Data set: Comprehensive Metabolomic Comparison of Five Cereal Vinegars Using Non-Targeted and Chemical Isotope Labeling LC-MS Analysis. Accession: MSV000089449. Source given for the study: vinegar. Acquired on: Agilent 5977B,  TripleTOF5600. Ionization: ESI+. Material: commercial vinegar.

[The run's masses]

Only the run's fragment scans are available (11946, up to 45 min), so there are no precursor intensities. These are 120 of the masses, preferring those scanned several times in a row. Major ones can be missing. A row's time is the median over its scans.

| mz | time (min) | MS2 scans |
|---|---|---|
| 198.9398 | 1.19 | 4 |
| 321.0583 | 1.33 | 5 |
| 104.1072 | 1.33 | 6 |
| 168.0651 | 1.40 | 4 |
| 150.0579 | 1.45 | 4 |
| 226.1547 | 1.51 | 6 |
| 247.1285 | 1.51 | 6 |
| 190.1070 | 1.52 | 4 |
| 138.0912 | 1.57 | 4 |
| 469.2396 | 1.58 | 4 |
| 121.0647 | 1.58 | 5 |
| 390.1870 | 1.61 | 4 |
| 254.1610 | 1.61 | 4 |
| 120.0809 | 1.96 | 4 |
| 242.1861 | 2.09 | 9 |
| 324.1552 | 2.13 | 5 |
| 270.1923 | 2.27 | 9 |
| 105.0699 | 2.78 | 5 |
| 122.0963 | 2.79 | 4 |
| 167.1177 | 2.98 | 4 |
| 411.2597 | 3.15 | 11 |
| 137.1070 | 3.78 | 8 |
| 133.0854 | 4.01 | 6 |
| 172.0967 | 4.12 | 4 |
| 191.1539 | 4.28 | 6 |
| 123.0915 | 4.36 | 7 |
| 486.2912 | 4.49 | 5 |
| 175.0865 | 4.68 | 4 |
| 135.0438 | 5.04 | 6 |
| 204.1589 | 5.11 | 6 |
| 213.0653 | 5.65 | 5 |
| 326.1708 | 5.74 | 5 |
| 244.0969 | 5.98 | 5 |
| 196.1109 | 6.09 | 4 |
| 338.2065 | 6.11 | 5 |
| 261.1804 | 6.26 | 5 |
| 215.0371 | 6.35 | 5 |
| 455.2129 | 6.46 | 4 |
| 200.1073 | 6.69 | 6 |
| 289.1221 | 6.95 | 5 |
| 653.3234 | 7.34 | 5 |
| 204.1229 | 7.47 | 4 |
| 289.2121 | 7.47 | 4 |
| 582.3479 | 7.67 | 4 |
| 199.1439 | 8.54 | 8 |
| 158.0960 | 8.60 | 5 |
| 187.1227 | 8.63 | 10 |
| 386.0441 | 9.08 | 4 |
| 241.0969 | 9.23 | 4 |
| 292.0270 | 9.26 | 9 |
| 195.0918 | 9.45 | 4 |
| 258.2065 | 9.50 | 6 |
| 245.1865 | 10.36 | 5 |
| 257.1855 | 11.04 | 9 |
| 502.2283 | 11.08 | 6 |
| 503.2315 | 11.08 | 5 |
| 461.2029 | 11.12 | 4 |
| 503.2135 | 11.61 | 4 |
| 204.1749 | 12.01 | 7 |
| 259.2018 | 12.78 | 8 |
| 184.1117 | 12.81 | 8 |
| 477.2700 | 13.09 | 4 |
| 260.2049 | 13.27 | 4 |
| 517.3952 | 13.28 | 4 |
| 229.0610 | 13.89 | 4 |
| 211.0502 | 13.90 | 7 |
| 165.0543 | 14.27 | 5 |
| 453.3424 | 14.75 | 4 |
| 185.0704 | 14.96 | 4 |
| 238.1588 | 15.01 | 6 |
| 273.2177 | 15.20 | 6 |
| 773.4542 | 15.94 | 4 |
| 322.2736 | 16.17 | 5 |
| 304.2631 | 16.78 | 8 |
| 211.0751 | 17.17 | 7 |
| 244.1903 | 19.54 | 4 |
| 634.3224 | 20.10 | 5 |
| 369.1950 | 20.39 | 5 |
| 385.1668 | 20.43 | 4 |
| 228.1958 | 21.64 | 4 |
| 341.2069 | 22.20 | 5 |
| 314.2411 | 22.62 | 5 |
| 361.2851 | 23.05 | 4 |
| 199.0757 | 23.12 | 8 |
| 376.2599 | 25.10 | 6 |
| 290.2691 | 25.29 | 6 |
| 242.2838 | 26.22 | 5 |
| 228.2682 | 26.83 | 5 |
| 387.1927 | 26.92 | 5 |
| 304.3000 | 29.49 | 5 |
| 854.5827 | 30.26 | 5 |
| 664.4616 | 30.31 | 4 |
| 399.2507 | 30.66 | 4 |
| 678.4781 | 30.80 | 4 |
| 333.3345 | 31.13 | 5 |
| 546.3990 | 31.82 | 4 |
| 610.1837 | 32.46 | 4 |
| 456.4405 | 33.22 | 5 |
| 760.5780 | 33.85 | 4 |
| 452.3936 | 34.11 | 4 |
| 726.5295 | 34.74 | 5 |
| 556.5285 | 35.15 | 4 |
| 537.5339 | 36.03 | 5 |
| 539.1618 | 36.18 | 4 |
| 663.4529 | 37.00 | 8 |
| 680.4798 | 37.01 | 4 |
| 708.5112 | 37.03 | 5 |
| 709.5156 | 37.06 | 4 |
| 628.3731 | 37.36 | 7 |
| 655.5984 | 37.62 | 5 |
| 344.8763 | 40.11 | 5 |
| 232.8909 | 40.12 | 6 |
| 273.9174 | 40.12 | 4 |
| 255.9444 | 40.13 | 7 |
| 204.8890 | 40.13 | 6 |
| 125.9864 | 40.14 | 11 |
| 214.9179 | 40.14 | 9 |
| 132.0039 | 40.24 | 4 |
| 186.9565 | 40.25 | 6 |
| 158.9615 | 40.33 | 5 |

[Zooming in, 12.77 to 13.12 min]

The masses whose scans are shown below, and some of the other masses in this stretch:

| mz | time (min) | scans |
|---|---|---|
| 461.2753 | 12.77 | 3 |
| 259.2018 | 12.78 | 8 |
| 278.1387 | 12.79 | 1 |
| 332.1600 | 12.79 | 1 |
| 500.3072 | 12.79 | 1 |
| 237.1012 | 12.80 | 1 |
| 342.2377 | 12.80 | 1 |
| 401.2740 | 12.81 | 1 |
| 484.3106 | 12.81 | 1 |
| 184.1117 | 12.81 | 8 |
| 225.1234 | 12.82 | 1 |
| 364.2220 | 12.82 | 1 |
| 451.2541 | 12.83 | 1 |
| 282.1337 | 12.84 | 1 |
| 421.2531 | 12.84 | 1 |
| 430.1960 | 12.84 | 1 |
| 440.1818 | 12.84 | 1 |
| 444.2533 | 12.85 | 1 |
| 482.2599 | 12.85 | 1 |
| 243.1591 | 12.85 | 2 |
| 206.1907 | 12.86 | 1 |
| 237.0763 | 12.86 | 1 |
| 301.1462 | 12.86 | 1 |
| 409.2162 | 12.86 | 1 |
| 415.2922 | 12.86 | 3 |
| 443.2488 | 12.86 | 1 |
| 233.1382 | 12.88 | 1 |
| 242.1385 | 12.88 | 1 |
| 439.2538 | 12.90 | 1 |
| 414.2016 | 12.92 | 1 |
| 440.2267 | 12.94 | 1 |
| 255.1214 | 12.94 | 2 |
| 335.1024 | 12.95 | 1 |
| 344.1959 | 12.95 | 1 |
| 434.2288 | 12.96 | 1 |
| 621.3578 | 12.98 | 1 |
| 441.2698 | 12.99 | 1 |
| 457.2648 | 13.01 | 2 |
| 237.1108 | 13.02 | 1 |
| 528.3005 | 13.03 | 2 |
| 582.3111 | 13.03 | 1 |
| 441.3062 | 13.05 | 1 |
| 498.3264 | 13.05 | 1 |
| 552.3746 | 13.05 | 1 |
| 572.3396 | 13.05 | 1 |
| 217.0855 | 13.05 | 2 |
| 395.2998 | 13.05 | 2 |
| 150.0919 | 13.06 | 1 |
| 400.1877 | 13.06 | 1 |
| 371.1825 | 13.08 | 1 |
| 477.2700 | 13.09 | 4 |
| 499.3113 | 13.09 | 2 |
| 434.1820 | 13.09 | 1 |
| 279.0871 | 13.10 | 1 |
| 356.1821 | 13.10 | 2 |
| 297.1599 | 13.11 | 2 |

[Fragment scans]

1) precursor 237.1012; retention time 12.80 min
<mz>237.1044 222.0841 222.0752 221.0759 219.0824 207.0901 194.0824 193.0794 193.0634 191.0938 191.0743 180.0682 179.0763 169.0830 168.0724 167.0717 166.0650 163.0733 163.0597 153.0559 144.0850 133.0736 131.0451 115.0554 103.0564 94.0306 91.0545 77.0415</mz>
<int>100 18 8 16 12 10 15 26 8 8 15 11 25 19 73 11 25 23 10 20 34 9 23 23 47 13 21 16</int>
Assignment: Composition C15H13N2O+; not identified further. This scan alone may not settle the call. Much of the strong signal is not assigned to this ion.

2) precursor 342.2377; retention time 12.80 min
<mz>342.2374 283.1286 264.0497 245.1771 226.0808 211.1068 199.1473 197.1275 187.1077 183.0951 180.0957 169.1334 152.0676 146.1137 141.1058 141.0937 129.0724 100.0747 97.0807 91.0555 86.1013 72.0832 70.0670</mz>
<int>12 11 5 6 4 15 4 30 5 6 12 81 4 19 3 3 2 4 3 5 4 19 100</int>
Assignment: Tentative composition C17H32N3O4+. The call may need more than this one scan.

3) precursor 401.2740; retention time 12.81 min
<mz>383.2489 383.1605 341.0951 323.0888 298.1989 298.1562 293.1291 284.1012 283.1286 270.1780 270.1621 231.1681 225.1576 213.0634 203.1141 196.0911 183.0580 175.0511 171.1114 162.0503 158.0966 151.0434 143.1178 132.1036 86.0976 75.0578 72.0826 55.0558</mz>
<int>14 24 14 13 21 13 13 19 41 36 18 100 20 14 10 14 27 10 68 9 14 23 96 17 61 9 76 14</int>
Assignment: Tentative composition C19H37N4O5+. This scan alone may not settle the call.

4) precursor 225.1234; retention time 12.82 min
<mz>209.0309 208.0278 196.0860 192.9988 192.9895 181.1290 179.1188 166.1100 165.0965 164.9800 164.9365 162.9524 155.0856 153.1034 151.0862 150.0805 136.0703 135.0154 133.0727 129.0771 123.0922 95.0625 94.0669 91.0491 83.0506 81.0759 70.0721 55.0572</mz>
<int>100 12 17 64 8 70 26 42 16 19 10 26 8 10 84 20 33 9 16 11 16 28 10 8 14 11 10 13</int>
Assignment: Losses from the precursor: CH2O2 to 179.1188. Low-mass fragments fit 153.1034 C8H13N2O+, 123.0922 C7H11N2+. Formula: undetermined. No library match.

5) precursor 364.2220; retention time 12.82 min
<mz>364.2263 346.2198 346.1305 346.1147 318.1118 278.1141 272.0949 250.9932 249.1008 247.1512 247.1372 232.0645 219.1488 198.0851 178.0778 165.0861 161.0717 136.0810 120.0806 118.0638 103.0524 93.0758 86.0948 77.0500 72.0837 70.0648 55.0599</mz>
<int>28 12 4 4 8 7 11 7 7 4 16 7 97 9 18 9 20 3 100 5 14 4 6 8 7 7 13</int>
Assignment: Likely formula C19H29N3O4 ([M+H]+, ion C19H30N3O4+). Estimated probability 0.78.
Candidates for C19H29N3O4 [M+H]+, with the chance of each: Phe-Val-Val, CC(C)C(NC(=O)C(NC(=O)C(N)Cc1ccccc1)C(C)C)C(=O)O, p=0.29; Val-Phe-Val, CC(C)C(N)C(=O)NC(Cc1ccccc1)C(=O)NC(C(=O)O)C(C)C, p=0.19; other, p=0.52
Fragment ions: 70.0648: C4H8N+; 120.0806: C8H10N+; 161.0717: C9H9N2O+; 178.0778: C14H10+•; 219.1488: C13H19N2O+ (loss of C6H11NO3); 247.1372: C18H17N+•; 278.1141: C13H16N3O4+ (loss of C6H14); 364.2263: C19H30N3O4+ (precursor)

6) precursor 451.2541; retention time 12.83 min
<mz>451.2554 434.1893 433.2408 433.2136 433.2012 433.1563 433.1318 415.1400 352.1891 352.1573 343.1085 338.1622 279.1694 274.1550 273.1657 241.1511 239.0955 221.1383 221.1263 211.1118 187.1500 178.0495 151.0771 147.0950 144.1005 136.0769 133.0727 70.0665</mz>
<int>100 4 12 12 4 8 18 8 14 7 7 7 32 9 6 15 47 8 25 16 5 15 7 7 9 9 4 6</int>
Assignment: Low-mass fragments fit 136.0769 C8H10NO+. Candidate ion formulas, none certain: C22H35N4O6+, score 0.09. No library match.

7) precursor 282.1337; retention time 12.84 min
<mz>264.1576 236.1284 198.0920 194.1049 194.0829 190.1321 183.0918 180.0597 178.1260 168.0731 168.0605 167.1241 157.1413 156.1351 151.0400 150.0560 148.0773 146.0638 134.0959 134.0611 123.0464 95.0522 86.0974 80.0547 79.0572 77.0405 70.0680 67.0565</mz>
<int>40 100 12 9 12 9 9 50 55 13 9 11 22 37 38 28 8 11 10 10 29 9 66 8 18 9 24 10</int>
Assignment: Likely formula C14H19NO5 ([M+H]+, ion C14H20NO5+).

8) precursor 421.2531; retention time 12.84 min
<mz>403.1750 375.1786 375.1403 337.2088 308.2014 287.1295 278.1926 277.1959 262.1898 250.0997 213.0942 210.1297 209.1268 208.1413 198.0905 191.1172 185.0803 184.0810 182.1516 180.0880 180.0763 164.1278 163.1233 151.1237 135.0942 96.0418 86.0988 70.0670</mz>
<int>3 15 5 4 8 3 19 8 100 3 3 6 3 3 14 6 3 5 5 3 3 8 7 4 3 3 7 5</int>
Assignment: Low-mass fragments fit 164.1278 C7H18NO3+, 163.1233 C10H15N2+. Formula: undetermined. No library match.

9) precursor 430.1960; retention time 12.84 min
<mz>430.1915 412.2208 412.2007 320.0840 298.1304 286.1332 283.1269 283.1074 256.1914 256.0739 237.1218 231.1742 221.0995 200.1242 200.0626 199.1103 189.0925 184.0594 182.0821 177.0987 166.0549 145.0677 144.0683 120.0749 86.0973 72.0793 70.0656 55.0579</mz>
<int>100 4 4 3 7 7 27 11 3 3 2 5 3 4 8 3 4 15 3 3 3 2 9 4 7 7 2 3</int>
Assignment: Low-mass fragments fit 86.0973 C5H12N+, 70.0656 C4H8N+. Formula: undetermined. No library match.

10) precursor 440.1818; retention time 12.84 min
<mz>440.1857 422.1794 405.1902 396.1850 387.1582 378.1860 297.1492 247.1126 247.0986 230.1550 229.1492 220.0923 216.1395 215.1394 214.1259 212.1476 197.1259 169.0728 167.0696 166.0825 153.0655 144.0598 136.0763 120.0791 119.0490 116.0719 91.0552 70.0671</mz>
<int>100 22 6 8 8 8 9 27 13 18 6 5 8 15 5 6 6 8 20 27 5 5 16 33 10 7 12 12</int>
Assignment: Low-mass fragments fit 116.0719 C5H10NO2+, 91.0552 C7H7+. Formula: undetermined. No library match.

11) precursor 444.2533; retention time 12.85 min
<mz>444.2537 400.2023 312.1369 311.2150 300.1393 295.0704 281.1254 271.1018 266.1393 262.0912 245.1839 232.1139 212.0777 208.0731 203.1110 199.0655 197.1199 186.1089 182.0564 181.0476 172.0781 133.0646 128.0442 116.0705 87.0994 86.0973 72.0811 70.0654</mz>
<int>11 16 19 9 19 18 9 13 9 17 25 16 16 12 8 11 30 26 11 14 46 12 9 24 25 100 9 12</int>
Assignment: Low-mass fragments fit 116.0705 C5H10NO2+, 86.0973 C5H12N+, 72.0811 C4H10N+, 70.0654 C4H8N+. Formula: undetermined. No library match.

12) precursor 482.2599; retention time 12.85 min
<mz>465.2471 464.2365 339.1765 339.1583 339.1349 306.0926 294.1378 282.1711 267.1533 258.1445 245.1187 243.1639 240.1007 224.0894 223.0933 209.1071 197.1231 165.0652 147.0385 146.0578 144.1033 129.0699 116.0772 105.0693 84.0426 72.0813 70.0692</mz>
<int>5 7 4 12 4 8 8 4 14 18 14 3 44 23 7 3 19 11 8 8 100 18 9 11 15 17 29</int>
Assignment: Low-mass fragments fit 144.1033 C7H14NO2+, 129.0699 C10H9+, 72.0813 C4H10N+. Formula: undetermined. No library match.

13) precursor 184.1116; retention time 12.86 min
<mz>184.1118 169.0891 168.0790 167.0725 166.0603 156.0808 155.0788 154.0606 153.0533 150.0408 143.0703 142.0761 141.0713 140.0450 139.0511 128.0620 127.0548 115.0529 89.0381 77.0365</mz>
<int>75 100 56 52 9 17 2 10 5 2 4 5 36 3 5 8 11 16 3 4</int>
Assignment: Likely formula C13H13N ([M+H]+, ion C13H14N+). Estimated probability 0.97.
Fragment ions: 127.0548: C10H7+ (loss of C3H7N); 141.0713: C11H9+ (loss of C2H5N); 156.0808: C11H10N+ (loss of C2H4); 169.0891: C12H11N+•; 184.1118: C13H14N+ (precursor)

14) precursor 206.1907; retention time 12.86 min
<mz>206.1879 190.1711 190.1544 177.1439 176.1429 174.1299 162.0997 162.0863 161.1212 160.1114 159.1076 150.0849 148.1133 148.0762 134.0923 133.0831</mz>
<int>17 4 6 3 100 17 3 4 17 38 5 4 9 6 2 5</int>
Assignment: Tentative composition C14H24N+. Estimated probability 0.73.
Candidates for C14H23N [M+H]+, with the chance of each: 2,6-ditert-butyl-4-methylpyridine, Cc1cc(C(C)(C)C)nc(C(C)(C)C)c1, p=0.15; other, p=0.85
Fragment ions: 148.1133: C10H14N+ (loss of C4H10); 176.1429: C12H18N+ (loss of C2H6)

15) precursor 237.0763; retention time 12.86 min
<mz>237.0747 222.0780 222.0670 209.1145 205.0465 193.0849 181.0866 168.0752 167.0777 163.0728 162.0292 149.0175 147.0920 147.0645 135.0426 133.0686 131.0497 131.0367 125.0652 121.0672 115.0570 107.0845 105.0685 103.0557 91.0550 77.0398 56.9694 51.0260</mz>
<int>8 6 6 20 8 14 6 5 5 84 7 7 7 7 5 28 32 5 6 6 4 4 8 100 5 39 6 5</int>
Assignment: Tentative composition C12H13O5+. Much of the strong signal is not assigned to this ion.

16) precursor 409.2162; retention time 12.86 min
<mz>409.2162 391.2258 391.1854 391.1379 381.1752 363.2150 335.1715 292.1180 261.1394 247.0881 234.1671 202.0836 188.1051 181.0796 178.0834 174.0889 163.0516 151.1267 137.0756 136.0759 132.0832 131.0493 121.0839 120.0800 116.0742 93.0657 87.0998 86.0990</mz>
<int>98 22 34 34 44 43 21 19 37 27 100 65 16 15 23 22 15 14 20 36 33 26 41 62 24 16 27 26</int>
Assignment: Likely formula C20H29N3O6 ([M+H]+, ion C20H30N3O6+). What was isolated is the M+1 isotope of that ion. Estimated probability 0.73.

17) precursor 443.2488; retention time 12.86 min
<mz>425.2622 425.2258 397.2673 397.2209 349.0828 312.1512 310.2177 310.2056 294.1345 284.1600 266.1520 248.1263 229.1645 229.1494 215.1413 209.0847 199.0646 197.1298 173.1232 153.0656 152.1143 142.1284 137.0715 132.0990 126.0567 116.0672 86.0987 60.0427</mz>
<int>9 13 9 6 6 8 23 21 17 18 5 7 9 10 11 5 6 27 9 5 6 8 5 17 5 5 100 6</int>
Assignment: Tentative composition C20H35N4O7+. This scan alone may not settle the call.

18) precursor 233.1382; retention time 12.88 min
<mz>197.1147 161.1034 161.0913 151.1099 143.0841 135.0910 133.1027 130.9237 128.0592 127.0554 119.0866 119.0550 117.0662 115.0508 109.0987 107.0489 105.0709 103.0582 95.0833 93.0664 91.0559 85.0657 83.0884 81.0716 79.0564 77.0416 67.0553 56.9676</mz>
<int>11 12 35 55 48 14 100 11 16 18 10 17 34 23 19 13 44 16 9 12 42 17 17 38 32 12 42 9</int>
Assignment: Tentative composition C11H21O5+. The call may need more than this one scan. Much of the strong signal is not assigned to this ion.

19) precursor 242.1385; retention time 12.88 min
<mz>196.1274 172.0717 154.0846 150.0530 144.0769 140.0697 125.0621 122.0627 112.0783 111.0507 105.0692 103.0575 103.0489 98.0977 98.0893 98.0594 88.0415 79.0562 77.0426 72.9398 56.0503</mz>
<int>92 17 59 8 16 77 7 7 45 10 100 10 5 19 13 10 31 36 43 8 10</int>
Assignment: Low-mass fragments fit 98.0977 C6H12N+, 56.0503 C3H6N+. Formula: undetermined. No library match.

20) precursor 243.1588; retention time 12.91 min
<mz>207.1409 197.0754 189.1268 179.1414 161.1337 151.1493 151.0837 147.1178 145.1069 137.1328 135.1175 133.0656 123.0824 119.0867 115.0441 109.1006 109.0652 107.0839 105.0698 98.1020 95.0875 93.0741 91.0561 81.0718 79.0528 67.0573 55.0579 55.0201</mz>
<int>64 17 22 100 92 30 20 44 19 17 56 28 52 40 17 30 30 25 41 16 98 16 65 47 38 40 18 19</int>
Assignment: Losses from the precursor: 3 H2O to 189.1268. Low-mass fragments fit 151.1493 C11H19+, 137.1328 C10H17+, 135.1175 C10H15+. Formula: undetermined. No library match.

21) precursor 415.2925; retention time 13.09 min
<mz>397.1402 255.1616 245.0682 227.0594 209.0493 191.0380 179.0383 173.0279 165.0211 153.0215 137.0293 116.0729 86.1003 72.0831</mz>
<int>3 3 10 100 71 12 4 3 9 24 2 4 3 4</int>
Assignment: Candidate ion formulas, none certain: C18H44N2O6P+, score 0.11. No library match.

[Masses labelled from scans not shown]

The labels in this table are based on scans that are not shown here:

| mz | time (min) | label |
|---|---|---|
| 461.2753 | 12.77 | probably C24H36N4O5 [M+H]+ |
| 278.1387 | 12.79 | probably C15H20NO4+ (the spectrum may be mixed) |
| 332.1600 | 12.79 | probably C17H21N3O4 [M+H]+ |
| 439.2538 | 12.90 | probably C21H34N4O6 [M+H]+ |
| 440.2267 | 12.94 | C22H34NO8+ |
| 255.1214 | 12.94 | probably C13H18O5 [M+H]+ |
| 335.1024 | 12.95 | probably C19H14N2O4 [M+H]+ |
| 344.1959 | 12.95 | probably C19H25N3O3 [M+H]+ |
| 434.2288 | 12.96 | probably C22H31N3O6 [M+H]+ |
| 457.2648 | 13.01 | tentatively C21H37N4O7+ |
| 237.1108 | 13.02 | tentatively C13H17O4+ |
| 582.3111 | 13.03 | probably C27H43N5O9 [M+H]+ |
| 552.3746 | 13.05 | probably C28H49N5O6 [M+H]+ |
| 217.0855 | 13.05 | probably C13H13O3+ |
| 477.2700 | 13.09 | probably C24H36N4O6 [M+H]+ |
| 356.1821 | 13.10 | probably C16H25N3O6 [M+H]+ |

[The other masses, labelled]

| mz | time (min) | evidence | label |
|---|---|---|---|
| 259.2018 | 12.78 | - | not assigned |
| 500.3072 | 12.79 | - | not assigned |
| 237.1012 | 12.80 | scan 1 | probably C15H13N2O+ (the spectrum may be mixed) |
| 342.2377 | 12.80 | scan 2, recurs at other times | tentatively C17H32N3O4+ (perhaps background, or a peak's tail) |
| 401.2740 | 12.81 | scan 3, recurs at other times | tentatively C19H37N4O5+ (perhaps background, or a peak's tail) |
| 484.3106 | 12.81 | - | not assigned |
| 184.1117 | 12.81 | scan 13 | probably C13H13N [M+H]+ |
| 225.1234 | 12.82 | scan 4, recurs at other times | not assigned (perhaps background, or a peak's tail) |
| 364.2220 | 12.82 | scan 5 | probably C19H29N3O4 [M+H]+ |
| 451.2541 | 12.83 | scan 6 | not assigned |
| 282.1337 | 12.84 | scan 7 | probably C14H19NO5 [M+H]+ |
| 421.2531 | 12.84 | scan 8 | not assigned |
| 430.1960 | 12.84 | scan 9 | not assigned |
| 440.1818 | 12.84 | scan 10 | not assigned |
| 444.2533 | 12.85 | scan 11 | not assigned |
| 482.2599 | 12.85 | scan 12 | not assigned |
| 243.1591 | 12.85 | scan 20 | not assigned |
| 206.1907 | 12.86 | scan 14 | tentatively C14H24N+ |
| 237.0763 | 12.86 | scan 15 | tentatively C12H13O5+ (the spectrum may be mixed) |
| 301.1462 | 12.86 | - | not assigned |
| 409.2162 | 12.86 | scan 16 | perhaps an isotope peak of C20H30N3O6+ |
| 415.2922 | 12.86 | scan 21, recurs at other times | not assigned (perhaps background, or a peak's tail) |
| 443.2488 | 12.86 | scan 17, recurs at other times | tentatively C20H35N4O7+ (perhaps background, or a peak's tail) |
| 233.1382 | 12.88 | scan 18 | tentatively C11H21O5+ (the spectrum may be mixed) |
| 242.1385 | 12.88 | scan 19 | not assigned |
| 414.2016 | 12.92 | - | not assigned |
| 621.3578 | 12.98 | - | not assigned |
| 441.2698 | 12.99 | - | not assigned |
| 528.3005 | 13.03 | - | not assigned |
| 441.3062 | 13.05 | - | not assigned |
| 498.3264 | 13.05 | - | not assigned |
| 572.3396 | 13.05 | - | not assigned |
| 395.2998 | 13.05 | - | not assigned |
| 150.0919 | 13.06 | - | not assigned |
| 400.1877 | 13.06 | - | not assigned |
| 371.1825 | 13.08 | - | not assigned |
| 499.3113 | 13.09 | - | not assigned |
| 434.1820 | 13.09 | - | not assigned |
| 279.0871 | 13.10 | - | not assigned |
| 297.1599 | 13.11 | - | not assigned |